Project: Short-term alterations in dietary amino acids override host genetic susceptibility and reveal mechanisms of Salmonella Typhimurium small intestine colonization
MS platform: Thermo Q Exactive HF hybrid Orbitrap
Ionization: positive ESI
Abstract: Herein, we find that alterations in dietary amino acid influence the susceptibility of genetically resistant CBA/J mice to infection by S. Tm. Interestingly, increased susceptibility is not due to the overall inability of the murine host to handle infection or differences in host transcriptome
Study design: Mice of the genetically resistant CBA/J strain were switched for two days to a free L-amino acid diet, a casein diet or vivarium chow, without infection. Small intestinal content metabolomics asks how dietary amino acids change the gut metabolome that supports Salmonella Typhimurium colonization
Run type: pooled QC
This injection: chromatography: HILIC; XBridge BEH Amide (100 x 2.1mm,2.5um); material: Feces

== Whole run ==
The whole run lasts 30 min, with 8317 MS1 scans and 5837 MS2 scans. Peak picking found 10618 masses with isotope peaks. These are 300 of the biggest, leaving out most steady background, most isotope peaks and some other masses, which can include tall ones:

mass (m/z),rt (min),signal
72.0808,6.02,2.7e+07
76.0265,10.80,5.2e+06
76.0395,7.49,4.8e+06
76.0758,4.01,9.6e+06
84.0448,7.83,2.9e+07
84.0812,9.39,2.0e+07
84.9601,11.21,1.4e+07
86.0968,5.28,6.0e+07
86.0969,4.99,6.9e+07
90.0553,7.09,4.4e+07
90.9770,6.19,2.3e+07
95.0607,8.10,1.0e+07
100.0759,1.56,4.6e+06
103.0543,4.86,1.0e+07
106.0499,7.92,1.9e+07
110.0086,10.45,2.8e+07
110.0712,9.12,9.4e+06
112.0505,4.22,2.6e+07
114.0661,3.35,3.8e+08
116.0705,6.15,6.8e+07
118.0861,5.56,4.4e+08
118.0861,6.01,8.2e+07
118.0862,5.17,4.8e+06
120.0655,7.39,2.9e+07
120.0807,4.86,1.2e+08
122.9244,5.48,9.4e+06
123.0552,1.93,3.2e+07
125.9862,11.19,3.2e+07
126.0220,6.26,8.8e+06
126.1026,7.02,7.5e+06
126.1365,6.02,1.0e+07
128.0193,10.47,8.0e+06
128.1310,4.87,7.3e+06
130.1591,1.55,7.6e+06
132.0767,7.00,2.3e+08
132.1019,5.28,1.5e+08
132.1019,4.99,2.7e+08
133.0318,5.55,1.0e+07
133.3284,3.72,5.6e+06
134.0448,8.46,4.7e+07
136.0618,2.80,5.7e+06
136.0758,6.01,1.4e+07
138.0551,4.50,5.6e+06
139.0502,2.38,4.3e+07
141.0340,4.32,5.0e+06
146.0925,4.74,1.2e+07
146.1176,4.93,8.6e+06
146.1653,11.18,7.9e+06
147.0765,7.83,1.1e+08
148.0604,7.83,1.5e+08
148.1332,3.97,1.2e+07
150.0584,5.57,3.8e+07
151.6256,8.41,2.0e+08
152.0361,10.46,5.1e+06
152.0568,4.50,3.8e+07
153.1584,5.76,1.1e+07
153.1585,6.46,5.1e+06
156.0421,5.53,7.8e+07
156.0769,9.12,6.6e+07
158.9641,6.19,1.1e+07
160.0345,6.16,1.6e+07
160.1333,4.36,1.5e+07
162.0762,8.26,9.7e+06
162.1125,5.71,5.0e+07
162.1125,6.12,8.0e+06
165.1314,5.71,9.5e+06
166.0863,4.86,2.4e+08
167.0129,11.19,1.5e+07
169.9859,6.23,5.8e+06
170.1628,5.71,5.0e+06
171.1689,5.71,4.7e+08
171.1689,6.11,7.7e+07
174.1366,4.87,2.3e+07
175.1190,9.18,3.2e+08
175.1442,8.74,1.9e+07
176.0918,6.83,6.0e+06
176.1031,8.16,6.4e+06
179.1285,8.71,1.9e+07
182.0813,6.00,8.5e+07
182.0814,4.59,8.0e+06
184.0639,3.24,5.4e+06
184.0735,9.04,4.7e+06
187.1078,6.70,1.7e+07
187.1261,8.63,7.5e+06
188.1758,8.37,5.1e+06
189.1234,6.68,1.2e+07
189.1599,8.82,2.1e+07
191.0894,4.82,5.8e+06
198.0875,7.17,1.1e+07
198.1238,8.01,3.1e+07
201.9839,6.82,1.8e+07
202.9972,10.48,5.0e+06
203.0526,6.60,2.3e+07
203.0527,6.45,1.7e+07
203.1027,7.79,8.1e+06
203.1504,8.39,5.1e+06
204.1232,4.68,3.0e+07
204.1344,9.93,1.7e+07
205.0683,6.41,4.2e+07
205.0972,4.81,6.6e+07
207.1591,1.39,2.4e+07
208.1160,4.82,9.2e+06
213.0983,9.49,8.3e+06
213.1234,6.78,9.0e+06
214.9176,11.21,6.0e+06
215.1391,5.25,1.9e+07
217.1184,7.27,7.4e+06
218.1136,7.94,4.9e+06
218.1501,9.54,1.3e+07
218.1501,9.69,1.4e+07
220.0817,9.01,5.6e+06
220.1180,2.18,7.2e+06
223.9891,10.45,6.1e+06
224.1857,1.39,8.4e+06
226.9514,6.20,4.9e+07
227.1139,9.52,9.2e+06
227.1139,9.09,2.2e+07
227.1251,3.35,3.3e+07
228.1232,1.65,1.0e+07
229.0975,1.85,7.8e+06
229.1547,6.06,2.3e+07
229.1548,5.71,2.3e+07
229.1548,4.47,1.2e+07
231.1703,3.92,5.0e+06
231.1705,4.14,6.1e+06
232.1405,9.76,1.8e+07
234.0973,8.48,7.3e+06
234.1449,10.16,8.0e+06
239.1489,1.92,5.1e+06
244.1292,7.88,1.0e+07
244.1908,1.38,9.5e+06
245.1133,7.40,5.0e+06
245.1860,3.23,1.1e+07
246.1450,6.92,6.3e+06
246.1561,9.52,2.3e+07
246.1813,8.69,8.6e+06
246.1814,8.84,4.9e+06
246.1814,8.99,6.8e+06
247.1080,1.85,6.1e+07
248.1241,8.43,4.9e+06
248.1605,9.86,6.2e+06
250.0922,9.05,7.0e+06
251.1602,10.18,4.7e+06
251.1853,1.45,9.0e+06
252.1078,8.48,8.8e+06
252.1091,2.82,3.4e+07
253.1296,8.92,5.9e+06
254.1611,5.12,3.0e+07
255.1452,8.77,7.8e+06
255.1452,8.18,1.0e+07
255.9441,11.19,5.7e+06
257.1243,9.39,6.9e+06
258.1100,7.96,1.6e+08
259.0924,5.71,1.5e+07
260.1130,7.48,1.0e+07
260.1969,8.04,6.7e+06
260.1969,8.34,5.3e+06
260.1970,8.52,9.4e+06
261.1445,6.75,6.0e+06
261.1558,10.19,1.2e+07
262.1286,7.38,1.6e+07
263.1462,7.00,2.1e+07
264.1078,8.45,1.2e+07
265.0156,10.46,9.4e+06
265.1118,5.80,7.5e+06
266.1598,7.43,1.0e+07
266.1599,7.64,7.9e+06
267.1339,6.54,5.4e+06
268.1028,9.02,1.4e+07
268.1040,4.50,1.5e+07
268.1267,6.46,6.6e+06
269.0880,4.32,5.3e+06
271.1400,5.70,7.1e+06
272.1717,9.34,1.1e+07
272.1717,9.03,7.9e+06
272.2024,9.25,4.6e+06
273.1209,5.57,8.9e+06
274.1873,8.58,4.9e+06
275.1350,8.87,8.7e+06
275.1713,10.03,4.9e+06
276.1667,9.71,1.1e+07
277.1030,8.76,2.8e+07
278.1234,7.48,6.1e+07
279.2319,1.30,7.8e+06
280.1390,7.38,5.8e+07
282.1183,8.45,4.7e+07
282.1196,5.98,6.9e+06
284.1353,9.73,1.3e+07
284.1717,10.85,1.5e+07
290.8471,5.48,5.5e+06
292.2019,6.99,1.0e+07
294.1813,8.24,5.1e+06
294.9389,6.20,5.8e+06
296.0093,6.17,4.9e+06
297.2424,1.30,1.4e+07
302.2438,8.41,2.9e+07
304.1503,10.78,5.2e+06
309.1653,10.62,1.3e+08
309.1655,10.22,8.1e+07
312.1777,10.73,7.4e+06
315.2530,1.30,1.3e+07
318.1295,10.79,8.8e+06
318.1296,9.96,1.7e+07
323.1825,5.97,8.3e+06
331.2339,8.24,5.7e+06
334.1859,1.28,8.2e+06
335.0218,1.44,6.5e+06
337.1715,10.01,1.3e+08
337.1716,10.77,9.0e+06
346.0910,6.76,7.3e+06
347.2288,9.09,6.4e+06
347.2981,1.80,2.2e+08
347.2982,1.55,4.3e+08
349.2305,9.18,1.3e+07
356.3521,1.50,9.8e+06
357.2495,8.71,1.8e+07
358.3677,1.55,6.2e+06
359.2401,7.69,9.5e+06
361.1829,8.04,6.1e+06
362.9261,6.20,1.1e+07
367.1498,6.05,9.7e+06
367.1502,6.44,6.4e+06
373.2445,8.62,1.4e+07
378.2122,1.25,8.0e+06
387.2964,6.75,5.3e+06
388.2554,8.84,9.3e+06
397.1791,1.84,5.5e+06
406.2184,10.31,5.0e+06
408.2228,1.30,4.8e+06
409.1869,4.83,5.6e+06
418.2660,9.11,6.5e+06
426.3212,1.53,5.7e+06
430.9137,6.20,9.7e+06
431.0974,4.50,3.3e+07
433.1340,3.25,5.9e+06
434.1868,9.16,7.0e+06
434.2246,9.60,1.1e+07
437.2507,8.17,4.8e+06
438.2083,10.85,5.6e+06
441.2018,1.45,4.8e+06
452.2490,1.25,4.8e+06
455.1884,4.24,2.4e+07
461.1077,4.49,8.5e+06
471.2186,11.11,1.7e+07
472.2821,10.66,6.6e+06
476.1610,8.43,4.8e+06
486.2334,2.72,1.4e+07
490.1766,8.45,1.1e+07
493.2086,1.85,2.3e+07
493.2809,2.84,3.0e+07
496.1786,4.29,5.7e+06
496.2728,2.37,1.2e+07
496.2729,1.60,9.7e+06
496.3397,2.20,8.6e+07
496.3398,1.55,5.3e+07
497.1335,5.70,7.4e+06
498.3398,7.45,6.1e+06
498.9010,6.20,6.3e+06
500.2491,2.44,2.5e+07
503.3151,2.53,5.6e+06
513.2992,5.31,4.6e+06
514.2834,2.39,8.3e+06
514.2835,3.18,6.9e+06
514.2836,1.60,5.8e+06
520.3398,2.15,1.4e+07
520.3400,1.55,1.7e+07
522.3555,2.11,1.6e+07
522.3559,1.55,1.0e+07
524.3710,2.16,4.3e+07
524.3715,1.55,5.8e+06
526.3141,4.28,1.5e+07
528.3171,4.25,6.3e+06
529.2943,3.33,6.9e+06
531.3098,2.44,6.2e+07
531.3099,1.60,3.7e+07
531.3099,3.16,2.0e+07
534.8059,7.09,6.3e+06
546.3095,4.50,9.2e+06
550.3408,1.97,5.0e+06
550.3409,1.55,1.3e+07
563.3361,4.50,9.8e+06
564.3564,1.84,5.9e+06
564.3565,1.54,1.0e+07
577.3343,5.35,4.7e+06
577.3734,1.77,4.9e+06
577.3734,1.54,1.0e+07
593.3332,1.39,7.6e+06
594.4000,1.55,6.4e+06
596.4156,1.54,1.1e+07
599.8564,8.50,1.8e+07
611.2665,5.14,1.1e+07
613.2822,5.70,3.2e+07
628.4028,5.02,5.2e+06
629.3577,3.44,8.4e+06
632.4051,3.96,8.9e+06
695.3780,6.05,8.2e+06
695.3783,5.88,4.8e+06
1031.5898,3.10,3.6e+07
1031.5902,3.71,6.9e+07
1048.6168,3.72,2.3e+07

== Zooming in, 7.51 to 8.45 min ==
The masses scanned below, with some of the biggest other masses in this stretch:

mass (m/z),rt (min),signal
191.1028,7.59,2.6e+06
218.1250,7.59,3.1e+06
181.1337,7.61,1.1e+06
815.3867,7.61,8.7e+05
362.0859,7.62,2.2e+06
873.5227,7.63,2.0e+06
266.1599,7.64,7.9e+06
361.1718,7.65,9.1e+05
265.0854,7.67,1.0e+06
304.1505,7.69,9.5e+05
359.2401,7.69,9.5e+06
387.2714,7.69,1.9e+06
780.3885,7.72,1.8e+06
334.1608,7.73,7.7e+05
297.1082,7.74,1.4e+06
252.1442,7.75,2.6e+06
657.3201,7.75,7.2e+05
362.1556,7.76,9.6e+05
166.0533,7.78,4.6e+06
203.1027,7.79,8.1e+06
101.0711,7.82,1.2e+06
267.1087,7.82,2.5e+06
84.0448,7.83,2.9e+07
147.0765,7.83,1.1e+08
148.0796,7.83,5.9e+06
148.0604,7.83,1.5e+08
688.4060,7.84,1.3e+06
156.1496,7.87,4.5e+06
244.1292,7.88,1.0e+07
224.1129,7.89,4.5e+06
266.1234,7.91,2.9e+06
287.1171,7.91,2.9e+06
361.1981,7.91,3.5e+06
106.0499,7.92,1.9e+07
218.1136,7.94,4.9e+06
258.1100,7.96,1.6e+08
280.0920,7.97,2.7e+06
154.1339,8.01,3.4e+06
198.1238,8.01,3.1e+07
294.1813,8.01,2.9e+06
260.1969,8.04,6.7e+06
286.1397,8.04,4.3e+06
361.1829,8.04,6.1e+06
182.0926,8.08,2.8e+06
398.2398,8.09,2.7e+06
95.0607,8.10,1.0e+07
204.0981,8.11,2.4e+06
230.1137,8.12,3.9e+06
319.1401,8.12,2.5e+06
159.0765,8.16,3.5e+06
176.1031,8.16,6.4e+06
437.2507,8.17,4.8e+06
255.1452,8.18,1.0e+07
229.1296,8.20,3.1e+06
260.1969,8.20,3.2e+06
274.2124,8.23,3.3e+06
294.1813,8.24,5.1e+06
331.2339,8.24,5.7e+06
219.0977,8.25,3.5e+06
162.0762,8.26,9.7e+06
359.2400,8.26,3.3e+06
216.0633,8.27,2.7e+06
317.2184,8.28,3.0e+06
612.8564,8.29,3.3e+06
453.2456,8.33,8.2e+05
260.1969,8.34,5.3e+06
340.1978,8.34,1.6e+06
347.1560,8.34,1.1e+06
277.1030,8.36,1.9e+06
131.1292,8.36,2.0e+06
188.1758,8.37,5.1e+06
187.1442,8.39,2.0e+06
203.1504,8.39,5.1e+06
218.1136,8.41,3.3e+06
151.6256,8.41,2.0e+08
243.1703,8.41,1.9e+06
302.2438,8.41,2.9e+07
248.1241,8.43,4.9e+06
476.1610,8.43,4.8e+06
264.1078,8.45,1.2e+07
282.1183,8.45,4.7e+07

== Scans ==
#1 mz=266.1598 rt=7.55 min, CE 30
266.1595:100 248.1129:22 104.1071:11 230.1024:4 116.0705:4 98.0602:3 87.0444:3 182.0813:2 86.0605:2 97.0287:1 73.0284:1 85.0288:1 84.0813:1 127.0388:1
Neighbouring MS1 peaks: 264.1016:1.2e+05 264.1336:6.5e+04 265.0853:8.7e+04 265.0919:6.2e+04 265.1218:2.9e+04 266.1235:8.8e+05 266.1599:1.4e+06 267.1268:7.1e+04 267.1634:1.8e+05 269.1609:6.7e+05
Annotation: Mass differences fit C6H10O5 to 104.1071. Assigned ions: 116.0705 C5H10NO2+, 104.1071 C5H14NO+, 98.0602 C5H8NO+, 87.0444 C4H7O2+. The ion is C11H24NO6+.

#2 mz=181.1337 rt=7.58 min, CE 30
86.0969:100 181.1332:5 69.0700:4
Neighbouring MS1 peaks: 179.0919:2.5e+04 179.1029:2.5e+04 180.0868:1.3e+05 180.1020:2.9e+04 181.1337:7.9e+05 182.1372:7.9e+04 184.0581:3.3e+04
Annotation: Likely formula C10H16N2O ([M+H]+, ion C10H17N2O+). (p = 0.89)

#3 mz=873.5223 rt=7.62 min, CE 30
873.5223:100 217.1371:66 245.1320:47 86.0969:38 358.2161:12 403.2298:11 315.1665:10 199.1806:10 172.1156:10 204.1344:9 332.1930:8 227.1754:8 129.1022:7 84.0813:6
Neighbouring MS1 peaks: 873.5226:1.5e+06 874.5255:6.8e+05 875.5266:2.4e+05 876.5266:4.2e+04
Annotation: Assigned ions: 217.1371 C10H21N2OS+, 199.1806 C11H23N2O+, 86.0969 C5H12N+. Likely formula C39H72N10O10S ([M+H]+, ion C39H73N10O10S+). (p = 0.78)

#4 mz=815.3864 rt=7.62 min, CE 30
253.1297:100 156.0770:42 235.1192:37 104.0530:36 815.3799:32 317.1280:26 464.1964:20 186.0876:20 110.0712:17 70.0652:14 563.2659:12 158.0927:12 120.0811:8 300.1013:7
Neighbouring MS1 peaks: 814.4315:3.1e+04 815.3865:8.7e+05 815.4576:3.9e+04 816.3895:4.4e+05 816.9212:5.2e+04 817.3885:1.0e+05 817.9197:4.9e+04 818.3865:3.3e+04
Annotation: Fragments with one fitting formula: 158.0927 C6H12N3O2+, 156.0770 C6H10N3O2+, 120.0811 C8H10N+, 110.0712 C5H8N3+, 70.0652 C4H8N+. Commonly read as 110.0712 (histidine immonium), though other structures fit. No confident formula. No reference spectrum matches.

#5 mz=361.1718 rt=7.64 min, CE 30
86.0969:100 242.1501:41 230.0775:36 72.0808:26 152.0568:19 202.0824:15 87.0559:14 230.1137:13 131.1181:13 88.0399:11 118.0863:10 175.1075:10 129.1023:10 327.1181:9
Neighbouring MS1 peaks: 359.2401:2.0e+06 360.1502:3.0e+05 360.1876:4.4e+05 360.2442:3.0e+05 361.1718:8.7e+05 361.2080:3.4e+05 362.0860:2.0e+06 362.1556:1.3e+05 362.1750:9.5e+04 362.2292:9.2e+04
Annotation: [M+H]+ of C14H24N4O7; a weak lead is Asn-Asp-Ile, CCC(C)C(NC(=O)C(CC(=O)O)NC(=O)C(N)CC(N)=O)C(=O)O or something close to it. (p = 0.51). Likely class: Polypeptides.
Candidates for C14H24N4O7 [M+H]+, with the chance of each:
- Asn-Asp-Ile, CCC(C)C(NC(=O)C(CC(=O)O)NC(=O)C(N)CC(N)=O)C(=O)O (26%)
- Asn-Asp-Leu, CC(C)CC(NC(=O)C(CC(=O)O)NC(=O)C(N)CC(N)=O)C(=O)O (5%)
- something else (69%)

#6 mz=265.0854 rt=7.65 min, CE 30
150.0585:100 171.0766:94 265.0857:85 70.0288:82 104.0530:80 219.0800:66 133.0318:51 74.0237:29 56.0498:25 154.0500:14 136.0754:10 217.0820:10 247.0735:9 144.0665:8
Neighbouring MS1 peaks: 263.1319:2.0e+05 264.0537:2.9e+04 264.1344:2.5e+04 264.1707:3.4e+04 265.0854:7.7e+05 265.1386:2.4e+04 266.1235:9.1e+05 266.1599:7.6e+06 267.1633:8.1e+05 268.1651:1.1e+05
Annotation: Mass differences fit CH2O2 to 219.0800, CH4S to 217.0820. [M+H]+ of C9H16N2O5S, probably CSCCC(NC(=O)CC(N)C(=O)O)C(=O)O. (p = 0.79).
Candidates for C9H16N2O5S [M+H]+, with the chance of each:
- CSCCC(NC(=O)CC(N)C(=O)O)C(=O)O (79%)
- something else (21%)

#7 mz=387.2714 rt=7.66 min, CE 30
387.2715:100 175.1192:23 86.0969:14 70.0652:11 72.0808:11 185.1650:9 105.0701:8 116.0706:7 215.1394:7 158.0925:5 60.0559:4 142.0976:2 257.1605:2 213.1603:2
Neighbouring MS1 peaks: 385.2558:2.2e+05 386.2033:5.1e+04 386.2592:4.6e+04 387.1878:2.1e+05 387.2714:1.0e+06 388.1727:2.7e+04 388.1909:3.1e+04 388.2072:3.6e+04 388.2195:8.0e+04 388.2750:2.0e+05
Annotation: Peaks explained: 175.1192 C6H15N4O2+, 86.0969 C5H12N+. [M+H]+ of C17H34N6O4; a weak lead is VIR, CCC(C)C(NC(=O)C(N)C(C)C)C(=O)NC(CCCN=C(N)N)C(=O)O or something close to it. (p = 0.52). Likely class: Polypeptides.
Candidates for C17H34N6O4 [M+H]+, with the chance of each:
- VIR, CCC(C)C(NC(=O)C(N)C(C)C)C(=O)NC(CCCN=C(N)N)C(=O)O (18%)
- valylleucylarginine, CC(C)CC(NC(=O)C(N)C(C)C)C(=O)NC(CCCN=C(N)N)C(=O)O (10%)
- something else (72%)

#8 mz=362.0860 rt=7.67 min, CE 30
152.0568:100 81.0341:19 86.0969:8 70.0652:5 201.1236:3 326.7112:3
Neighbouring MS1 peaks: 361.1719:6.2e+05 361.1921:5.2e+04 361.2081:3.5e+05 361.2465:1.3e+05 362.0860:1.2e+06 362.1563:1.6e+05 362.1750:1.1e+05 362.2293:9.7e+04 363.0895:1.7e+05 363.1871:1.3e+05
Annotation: Fragments: 152.0568 C5H6N5O+, 81.0341 C5H5O+. Likely formula C11H16N5O7P ([M+H]+, ion C11H17N5O7P+). (p = 0.96).
Candidates for C11H16N5O7P [M+H]+, with the chance of each:
- COP(=O)(O)OCC1OC(n2cnc3c(=O)[nH]c(N)nc32)CC1O (17%)
- COC1CC(n2cnc3c(=O)[nH]c(N)nc32)OC1COP(=O)(O)O (6%)
- something else (77%)

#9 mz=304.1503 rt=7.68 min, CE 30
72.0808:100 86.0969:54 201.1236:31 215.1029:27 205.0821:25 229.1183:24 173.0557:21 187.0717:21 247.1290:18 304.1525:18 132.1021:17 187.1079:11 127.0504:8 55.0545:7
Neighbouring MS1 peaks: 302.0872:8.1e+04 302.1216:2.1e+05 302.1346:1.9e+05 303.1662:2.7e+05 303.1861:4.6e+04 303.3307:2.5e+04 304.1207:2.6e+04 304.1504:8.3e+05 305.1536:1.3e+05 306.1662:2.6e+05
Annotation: Mass differences fit C2H5NO2 to 229.1183. Peaks explained: 201.1236 C9H17N2O3+, 86.0969 C5H12N+, 72.0808 C4H10N+. Likely formula C12H21N3O6 ([M+H]+, ion C12H22N3O6+). (p = 0.94) Likely class: Polypeptides.

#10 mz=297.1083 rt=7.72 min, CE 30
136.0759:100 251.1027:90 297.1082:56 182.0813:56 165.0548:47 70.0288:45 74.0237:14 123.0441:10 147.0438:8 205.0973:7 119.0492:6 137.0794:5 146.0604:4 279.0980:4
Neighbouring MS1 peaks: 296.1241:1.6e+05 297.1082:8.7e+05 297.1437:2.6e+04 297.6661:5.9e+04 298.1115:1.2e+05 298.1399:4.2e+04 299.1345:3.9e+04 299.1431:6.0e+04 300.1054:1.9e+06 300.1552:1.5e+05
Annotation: Mass differences fit CH2O2 to 251.1027. Tentatively NC(CC(=O)NC(Cc1ccc(O)cc1)C(=O)O)C(=O)O (C13H16N2O6, [M+H]+). (p = 0.62).
Candidates for C13H16N2O6 [M+H]+, with the chance of each:
- NC(CC(=O)NC(Cc1ccc(O)cc1)C(=O)O)C(=O)O (62%)
- Aspartyltyrosine, NC(CC(=O)O)C(=O)NC(Cc1ccc(O)cc1)C(=O)O (9%)
- something else (29%)

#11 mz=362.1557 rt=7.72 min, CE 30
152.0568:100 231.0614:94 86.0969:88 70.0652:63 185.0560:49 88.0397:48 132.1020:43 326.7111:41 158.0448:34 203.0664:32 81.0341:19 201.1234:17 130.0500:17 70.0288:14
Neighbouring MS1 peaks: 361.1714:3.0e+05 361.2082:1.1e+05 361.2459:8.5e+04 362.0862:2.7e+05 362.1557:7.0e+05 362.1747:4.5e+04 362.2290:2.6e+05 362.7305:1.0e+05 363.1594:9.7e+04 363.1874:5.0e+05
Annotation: Assigned ions: 231.0614 C8H11N2O6+, 86.0969 C5H12N+. Likely formula C14H23N3O8 ([M+H]+, ion C14H24N3O8+). (p = 0.99) The spectrum may be mixed.
Candidates for C14H23N3O8 [M+H]+, with the chance of each:
- Asp-Asp-Ile, CCC(C)C(NC(=O)C(CC(=O)O)NC(=O)C(N)CC(=O)O)C(=O)O (11%)
- Asp-Asp-Leu, CC(C)CC(NC(=O)C(CC(=O)O)NC(=O)C(N)CC(=O)O)C(=O)O (9%)
- something else (80%)

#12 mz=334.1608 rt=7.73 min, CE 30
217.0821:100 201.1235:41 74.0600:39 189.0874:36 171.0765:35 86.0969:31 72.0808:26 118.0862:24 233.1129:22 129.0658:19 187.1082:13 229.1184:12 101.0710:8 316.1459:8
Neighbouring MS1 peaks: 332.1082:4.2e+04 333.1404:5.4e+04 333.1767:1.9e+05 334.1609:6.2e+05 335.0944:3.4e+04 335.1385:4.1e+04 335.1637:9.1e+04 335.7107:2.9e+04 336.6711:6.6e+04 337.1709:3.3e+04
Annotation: Peaks explained: 217.0821 C8H13N2O5+, 201.1235 C9H17N2O3+, 189.0874 C7H13N2O4+, 171.0765 C7H11N2O3+, 86.0969 C5H12N+, 74.0600 C3H8NO+. [M+H]+ of C13H23N3O7; a weak lead is Thr-Asp-Val, CC(C)C(NC(=O)C(CC(=O)O)NC(=O)C(N)C(C)O)C(=O)O or something close to it. (p = 0.52). Likely class: Carboxylic acids and derivatives.
Candidates for C13H23N3O7 [M+H]+, with the chance of each:
- Thr-Asp-Val, CC(C)C(NC(=O)C(CC(=O)O)NC(=O)C(N)C(C)O)C(=O)O (38%)
- something else (62%)

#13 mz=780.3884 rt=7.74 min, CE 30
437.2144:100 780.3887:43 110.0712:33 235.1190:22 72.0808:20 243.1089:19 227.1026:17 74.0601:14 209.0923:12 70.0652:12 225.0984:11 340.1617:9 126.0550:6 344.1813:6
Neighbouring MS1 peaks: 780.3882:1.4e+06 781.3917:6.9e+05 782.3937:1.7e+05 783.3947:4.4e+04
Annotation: Fragment formulas: 243.1089 C9H15N4O4+, 235.1190 C11H15N4O2+, 110.0712 C5H8N3+, 72.0808 C4H10N+. Tentative composition C34H54N9O12+. (p = 0.69).
Candidates for C34H53N9O12 [M+H]+, with the chance of each:
- CC(=O)NC(C(=O)NC(C(=O)NC(C(=O)N1CCCC1C(=O)N1CCCC1C(=O)NC(Cc1cnc[nH]1)C(=O)NC(CO)C(=O)O)C(C)C)C(C)O)C(C)O (in silico) (16%)
- something else (84%)

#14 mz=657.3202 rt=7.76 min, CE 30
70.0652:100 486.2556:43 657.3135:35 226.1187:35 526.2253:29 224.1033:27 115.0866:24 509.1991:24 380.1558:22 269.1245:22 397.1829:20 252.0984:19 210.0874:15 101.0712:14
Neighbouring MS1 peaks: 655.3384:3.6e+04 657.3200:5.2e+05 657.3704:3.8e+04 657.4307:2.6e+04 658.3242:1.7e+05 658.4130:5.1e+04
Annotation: Fragments with one fitting formula: 115.0866 C5H11N2O+, 101.0712 C4H9N2O+, 70.0652 C4H8N+. Commonly read as 70.0652 (proline immonium), though other structures fit. Candidate ion formulas, none certain: C27H45N8O11+ 0.25. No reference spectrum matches.

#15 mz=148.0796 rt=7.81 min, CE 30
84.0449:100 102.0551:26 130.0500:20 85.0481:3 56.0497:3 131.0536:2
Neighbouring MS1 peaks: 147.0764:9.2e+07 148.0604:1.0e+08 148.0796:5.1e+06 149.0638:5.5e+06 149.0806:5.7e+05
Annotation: [M+H]+ of C5H10N2O3, probably Glutamine, NC(=O)CCC(N)C(=O)O. (p = 0.85) Likely class: Carboxylic acids and derivatives. The selected precursor is its M+1 isotope peak. The spectrum may be mixed.

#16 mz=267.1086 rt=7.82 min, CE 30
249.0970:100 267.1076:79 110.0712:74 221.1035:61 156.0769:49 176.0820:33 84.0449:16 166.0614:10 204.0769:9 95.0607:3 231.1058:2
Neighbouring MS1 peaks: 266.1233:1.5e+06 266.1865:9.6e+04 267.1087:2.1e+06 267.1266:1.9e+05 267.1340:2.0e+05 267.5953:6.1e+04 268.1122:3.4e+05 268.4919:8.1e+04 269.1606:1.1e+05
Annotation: Mass differences fit CH2O2 to 221.1035. Assigned product ions: 221.1035 C10H13N4O2+, 156.0769 C6H10N3O2+, 110.0712 C5H8N3+. The ion is C11H15N4O4+. (p = 1.00) Likely class: Carboxylic acids and derivatives.

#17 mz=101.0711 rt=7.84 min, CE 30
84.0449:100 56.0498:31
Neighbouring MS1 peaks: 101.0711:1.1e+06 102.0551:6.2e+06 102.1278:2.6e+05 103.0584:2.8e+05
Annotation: Mass differences fit NH3 to 84.0449, CH3NO to 56.0498. The ion is C4H9N2O+. (p = 1.00)

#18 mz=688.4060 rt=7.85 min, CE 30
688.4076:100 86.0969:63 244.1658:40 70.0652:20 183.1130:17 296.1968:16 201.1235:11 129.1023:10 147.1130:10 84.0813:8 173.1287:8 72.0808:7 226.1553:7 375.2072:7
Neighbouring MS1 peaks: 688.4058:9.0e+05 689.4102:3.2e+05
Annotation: Assigned product ions: 296.1968 C15H26N3O3+, 244.1658 C11H22N3O3+, 201.1235 C9H17N2O3+, 183.1130 C9H15N2O2+, 86.0969 C5H12N+, 70.0652 C4H8N+. Tentative composition C31H58N7O8S+. (p = 0.71).
Candidates for C31H57N7O8S [M+H]+, with the chance of each:
- CCC(C)C(NC(=O)C(NC(=O)C(N)C(C)C)C(C)O)C(=O)NC(CCSC)C(=O)N1CCCC1C(=O)NC(CCCCN)C(=O)O (21%)
- something else (79%)

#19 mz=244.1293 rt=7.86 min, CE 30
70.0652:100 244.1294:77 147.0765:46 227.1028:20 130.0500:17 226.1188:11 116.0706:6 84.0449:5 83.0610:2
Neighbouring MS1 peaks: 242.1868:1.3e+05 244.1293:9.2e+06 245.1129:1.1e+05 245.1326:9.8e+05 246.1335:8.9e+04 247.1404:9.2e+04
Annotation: Mass differences fit NH3 to 227.1028, H2O to 226.1188. Fragment formulas: 227.1028 C10H15N2O4+, 147.0765 C5H11N2O3+, 70.0652 C4H8N+. [M+H]+ of C10H17N3O4; probably Pro-Gln, NC(=O)CCC(NC(=O)C1CCCN1)C(=O)O or a near isomer. (p = 0.83) Likely class: Carboxylic acids and derivatives.

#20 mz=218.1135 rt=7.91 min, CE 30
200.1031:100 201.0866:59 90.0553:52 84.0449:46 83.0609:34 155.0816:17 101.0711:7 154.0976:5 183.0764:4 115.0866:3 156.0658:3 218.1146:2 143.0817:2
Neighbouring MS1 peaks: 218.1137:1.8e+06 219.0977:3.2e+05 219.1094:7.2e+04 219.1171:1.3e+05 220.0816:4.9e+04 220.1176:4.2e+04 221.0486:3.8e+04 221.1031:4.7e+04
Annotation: Mass differences fit NH3 to 201.0866, H2O to 200.1031. Assigned ions: 201.0866 C8H13N2O4+, 200.1031 C8H14N3O3+, 90.0553 C3H8NO2+, 84.0449 C4H6NO+. [M+H]+ of C8H15N3O4; a weak lead is H-Gln-Ala-OH, CC(NC(=O)C(N)CCC(N)=O)C(=O)O or something close to it. (p = 0.53) Likely class: Carboxylic acids and derivatives.

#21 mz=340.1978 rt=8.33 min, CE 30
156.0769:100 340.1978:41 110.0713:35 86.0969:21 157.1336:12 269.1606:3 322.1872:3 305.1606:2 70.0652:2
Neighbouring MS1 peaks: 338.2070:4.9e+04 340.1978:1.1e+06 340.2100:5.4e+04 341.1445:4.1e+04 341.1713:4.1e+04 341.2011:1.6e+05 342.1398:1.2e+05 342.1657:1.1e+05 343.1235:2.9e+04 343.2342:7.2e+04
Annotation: Assigned product ions: 156.0769 C6H10N3O2+, 110.0713 C5H8N3+. Likely formula C15H25N5O4 ([M+H]+, ion C15H26N5O4+). (p = 0.98). Likely class: Polypeptides.
Candidates for C15H25N5O4 [M+H]+, with the chance of each:
- CCC(C)C(NC(=O)C(C)N)C(=O)NC(Cc1cnc[nH]1)C(=O)O (46%)
- CC(C)CC(NC(=O)C(C)N)C(=O)NC(Cc1cnc[nH]1)C(=O)O (5%)
- something else (49%)

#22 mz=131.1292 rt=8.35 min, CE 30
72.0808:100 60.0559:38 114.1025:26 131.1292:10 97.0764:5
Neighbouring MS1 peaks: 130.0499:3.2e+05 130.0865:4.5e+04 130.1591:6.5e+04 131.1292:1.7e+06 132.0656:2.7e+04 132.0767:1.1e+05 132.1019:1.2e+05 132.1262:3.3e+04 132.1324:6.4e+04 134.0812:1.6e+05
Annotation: Peaks explained: 114.1025 C5H12N3+, 72.0808 C4H10N+. C5H14N4, seen as [M+H]+; assigned to Agmatine, N=C(N)NCCCCN. (p = 0.95). Likely class: Organonitrogen compounds.
Candidates for C5H14N4 [M+H]+, with the chance of each:
- Agmatine, N=C(N)NCCCCN (95%)
- something else (5%)

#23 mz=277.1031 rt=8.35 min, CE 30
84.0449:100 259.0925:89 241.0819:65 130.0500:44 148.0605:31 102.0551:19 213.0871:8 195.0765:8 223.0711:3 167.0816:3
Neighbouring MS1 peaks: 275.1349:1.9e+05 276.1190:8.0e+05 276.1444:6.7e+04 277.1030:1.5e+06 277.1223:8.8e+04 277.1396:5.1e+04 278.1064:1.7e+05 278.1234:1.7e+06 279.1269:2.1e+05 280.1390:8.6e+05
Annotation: Peaks explained: 259.0925 C10H15N2O6+, 241.0819 C10H13N2O5+, 84.0449 C4H6NO+. Likely formula C10H16N2O7 ([M+H]+, ion C10H17N2O7+). (p = 0.94). Likely class: Carboxylic acids and derivatives.
Candidates for C10H16N2O7 [M+H]+, with the chance of each:
- Glu-glu, NC(CCC(=O)O)C(=O)NC(CCC(=O)O)C(=O)O (19%)
- .gamma.-Glutamyl-L-glutamic Acid, NC(CCC(=O)NC(CCC(=O)O)C(=O)O)C(=O)O (4%)
- something else (77%)

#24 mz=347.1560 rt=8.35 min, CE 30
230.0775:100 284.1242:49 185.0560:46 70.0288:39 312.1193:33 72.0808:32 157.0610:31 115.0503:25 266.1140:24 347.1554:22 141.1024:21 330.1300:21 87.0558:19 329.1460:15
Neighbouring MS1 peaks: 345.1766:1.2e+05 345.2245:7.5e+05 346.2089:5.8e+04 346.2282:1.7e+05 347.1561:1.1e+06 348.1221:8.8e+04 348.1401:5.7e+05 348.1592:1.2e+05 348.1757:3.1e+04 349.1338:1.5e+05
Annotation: Peaks explained: 284.1242 C12H18N3O5+, 230.0775 C8H12N3O5+, 185.0560 C7H9N2O4+. Likely formula C13H22N4O7 ([M+H]+, ion C13H23N4O7+). (p = 0.99)

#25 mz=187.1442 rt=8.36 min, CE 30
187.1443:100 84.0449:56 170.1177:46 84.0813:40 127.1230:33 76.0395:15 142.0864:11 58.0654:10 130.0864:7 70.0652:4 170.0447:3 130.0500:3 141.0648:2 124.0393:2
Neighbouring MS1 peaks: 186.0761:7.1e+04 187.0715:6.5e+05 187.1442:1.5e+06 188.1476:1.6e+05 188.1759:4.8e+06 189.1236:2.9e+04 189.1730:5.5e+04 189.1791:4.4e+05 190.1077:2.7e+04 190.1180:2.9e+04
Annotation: Likely formula C9H18N2O2 ([M+H]+, ion C9H19N2O2+). (p = 0.91).
Candidates for C9H18N2O2 [M+H]+, with the chance of each:
- 2-[1-(3-aminopropyl)pyrrolidin-2-yl]acetic acid, NCCCN1CCCC1CC(=O)O (44%)
- something else (56%)

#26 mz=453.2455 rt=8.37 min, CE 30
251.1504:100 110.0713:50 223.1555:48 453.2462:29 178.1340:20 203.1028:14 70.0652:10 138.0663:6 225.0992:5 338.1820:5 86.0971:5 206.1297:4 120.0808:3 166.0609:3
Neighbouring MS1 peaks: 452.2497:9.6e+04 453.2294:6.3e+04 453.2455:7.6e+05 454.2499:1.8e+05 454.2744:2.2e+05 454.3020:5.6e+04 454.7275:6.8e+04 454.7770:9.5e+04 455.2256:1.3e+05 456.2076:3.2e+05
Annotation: Fragment formulas: 251.1504 C12H19N4O2+, 223.1555 C11H19N4O+, 178.1340 C10H16N3+, 110.0713 C5H8N3+. Likely formula C20H32N6O6 ([M+H]+, ion C20H33N6O6+). (p = 0.98) Likely class: Polypeptides.

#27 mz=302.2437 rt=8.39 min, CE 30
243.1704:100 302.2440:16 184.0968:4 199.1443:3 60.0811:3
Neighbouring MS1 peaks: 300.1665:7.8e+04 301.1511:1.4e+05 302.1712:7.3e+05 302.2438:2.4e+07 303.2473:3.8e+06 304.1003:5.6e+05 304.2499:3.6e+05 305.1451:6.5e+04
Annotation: Tentative composition C15H32N3O3+. (p = 0.64)

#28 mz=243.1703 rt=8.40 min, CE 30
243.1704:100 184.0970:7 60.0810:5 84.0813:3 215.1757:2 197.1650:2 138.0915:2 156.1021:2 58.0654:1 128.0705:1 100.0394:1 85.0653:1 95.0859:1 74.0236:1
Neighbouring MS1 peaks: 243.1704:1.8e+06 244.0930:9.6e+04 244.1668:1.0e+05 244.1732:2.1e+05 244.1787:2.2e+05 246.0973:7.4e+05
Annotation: Elutes with scan 27, which has this ion among its fragments, so it may be a piece broken off in the ion source. From this scan alone: Fragment formulas: 184.0970 C9H14NO3+, 84.0813 C5H10N+, 60.0810 C3H10N+. Tentative composition C12H23N2O3+. (p = 0.78)

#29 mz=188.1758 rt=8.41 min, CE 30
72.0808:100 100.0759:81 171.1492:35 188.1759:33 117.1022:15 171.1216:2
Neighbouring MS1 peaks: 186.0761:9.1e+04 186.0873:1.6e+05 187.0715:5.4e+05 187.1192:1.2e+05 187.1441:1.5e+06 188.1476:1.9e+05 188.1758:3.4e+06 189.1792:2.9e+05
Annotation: The precursor loses H3N (ammonia) to 171.1492. C9H21N3O, seen as [M+H]+. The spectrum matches N1-Acetylspermidine, C(CCNCCCCN)NC(C)=O (MSI level 2). (Carboximidic acids and derivatives)

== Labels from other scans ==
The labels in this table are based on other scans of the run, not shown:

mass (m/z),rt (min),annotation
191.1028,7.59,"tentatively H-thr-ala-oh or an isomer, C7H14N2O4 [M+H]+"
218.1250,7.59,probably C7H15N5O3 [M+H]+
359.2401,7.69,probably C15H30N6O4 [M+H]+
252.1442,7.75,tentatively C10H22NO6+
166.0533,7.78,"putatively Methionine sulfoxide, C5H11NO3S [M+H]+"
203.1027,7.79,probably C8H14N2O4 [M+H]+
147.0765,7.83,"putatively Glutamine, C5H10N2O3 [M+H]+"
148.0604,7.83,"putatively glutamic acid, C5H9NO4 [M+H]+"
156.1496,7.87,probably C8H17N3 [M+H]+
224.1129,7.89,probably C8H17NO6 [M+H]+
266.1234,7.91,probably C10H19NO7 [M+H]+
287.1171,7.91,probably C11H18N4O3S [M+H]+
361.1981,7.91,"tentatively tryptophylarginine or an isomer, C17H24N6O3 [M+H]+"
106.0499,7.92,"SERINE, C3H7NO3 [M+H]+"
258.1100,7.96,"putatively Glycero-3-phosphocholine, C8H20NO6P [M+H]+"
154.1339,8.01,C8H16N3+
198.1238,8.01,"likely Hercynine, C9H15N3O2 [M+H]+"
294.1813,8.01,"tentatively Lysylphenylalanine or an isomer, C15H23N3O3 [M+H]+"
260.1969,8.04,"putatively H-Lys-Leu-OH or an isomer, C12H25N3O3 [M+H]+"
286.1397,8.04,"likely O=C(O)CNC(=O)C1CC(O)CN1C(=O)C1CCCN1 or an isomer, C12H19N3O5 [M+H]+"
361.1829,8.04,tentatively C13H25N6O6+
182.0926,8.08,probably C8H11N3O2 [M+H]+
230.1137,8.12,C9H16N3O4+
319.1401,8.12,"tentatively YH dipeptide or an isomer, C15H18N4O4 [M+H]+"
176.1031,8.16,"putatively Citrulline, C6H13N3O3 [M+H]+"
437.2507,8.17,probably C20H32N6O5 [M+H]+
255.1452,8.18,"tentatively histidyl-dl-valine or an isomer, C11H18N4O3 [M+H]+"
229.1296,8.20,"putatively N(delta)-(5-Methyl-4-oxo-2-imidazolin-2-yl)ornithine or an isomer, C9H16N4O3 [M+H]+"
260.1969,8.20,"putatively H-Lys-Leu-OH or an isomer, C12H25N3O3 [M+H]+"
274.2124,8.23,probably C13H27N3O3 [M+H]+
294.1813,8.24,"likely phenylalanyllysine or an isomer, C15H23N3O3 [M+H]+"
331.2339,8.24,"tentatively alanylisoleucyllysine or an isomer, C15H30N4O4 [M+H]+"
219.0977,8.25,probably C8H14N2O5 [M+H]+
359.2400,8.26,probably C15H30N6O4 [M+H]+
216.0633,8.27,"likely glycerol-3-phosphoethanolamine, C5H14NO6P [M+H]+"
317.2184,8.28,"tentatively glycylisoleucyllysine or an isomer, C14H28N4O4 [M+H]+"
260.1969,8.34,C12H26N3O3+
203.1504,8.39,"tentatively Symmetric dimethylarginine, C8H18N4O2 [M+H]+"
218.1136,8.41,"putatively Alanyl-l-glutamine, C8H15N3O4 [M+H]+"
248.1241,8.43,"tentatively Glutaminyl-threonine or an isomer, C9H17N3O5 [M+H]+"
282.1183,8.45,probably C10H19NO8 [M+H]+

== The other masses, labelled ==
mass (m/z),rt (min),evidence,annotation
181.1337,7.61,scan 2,probably C10H16N2O [M+H]+
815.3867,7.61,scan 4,unassigned
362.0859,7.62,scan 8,probably C11H16N5O7P [M+H]+
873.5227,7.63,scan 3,probably C39H72N10O10S [M+H]+
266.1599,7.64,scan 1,probably C11H24NO6+
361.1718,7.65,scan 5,"tentatively Asn-Asp-Ile or an isomer, C14H24N4O7 [M+H]+"
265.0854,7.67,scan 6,"likely CSCCC(NC(=O)CC(N)C(=O)O)C(=O)O, C9H16N2O5S [M+H]+"
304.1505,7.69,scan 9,probably C12H21N3O6 [M+H]+
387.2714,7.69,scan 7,"tentatively VIR or an isomer, C17H34N6O4 [M+H]+"
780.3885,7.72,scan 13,tentatively C34H54N9O12+
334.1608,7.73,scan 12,"tentatively Thr-Asp-Val or an isomer, C13H23N3O7 [M+H]+"
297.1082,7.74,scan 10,"tentatively NC(CC(=O)NC(Cc1ccc(O)cc1)C(=O)O)C(=O)O, C13H16N2O6 [M+H]+"
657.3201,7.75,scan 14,unassigned
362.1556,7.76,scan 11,probably C14H23N3O8 [M+H]+ (the spectrum may be mixed)
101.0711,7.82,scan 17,C4H9N2O+
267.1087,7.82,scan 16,C11H15N4O4+
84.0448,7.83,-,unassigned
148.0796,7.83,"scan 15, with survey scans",probably an isotope peak of 147.0765
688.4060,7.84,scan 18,tentatively C31H58N7O8S+
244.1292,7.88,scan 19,"likely Pro-Gln or an isomer, C10H17N3O4 [M+H]+"
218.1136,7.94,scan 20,"tentatively H-Gln-Ala-OH or an isomer, C8H15N3O4 [M+H]+"
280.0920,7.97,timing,probably [M+Na]+ of the molecule that gives 258.1100 (putatively Glycero-3-phosphocholine)
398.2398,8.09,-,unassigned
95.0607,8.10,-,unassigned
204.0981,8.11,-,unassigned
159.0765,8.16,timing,probably [M+H-NH3]+ of the molecule that gives 176.1031 (putatively Citrulline)
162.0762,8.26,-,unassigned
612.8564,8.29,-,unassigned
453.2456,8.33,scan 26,probably C20H32N6O6 [M+H]+
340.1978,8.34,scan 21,probably C15H25N5O4 [M+H]+
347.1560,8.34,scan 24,probably C13H22N4O7 [M+H]+
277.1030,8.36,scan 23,probably C10H16N2O7 [M+H]+
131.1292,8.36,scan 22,"Agmatine, C5H14N4 [M+H]+"
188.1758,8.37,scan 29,"putatively N1-Acetylspermidine, C9H21N3O [M+H]+"
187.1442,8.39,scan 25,probably C9H18N2O2 [M+H]+
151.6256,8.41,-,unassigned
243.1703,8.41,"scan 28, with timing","C12H23N2O3+, probably an in-source fragment of the molecule that gives 302.2438 (tentatively C15H32N3O3+)"
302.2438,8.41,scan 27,tentatively C15H32N3O3+
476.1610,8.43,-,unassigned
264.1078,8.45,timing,probably [M+H-H2O]+ of the molecule that gives 282.1183 (C10H19NO8)

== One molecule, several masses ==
- At 7.96 min, 2 masses probably come from one molecule, putatively Glycero-3-phosphocholine (C8H20NO6P): 258.1100 [M+H]+ and 280.0920 [M+Na]+.
- At 8.16 min, 2 masses probably come from one molecule, putatively Citrulline (C6H13N3O3): 176.1031 [M+H]+ and 159.0765 [M+H-NH3]+.
- At 8.45 min, 2 masses probably come from one molecule, C10H19NO8: 282.1183 [M+H]+ and 264.1078 [M+H-H2O]+.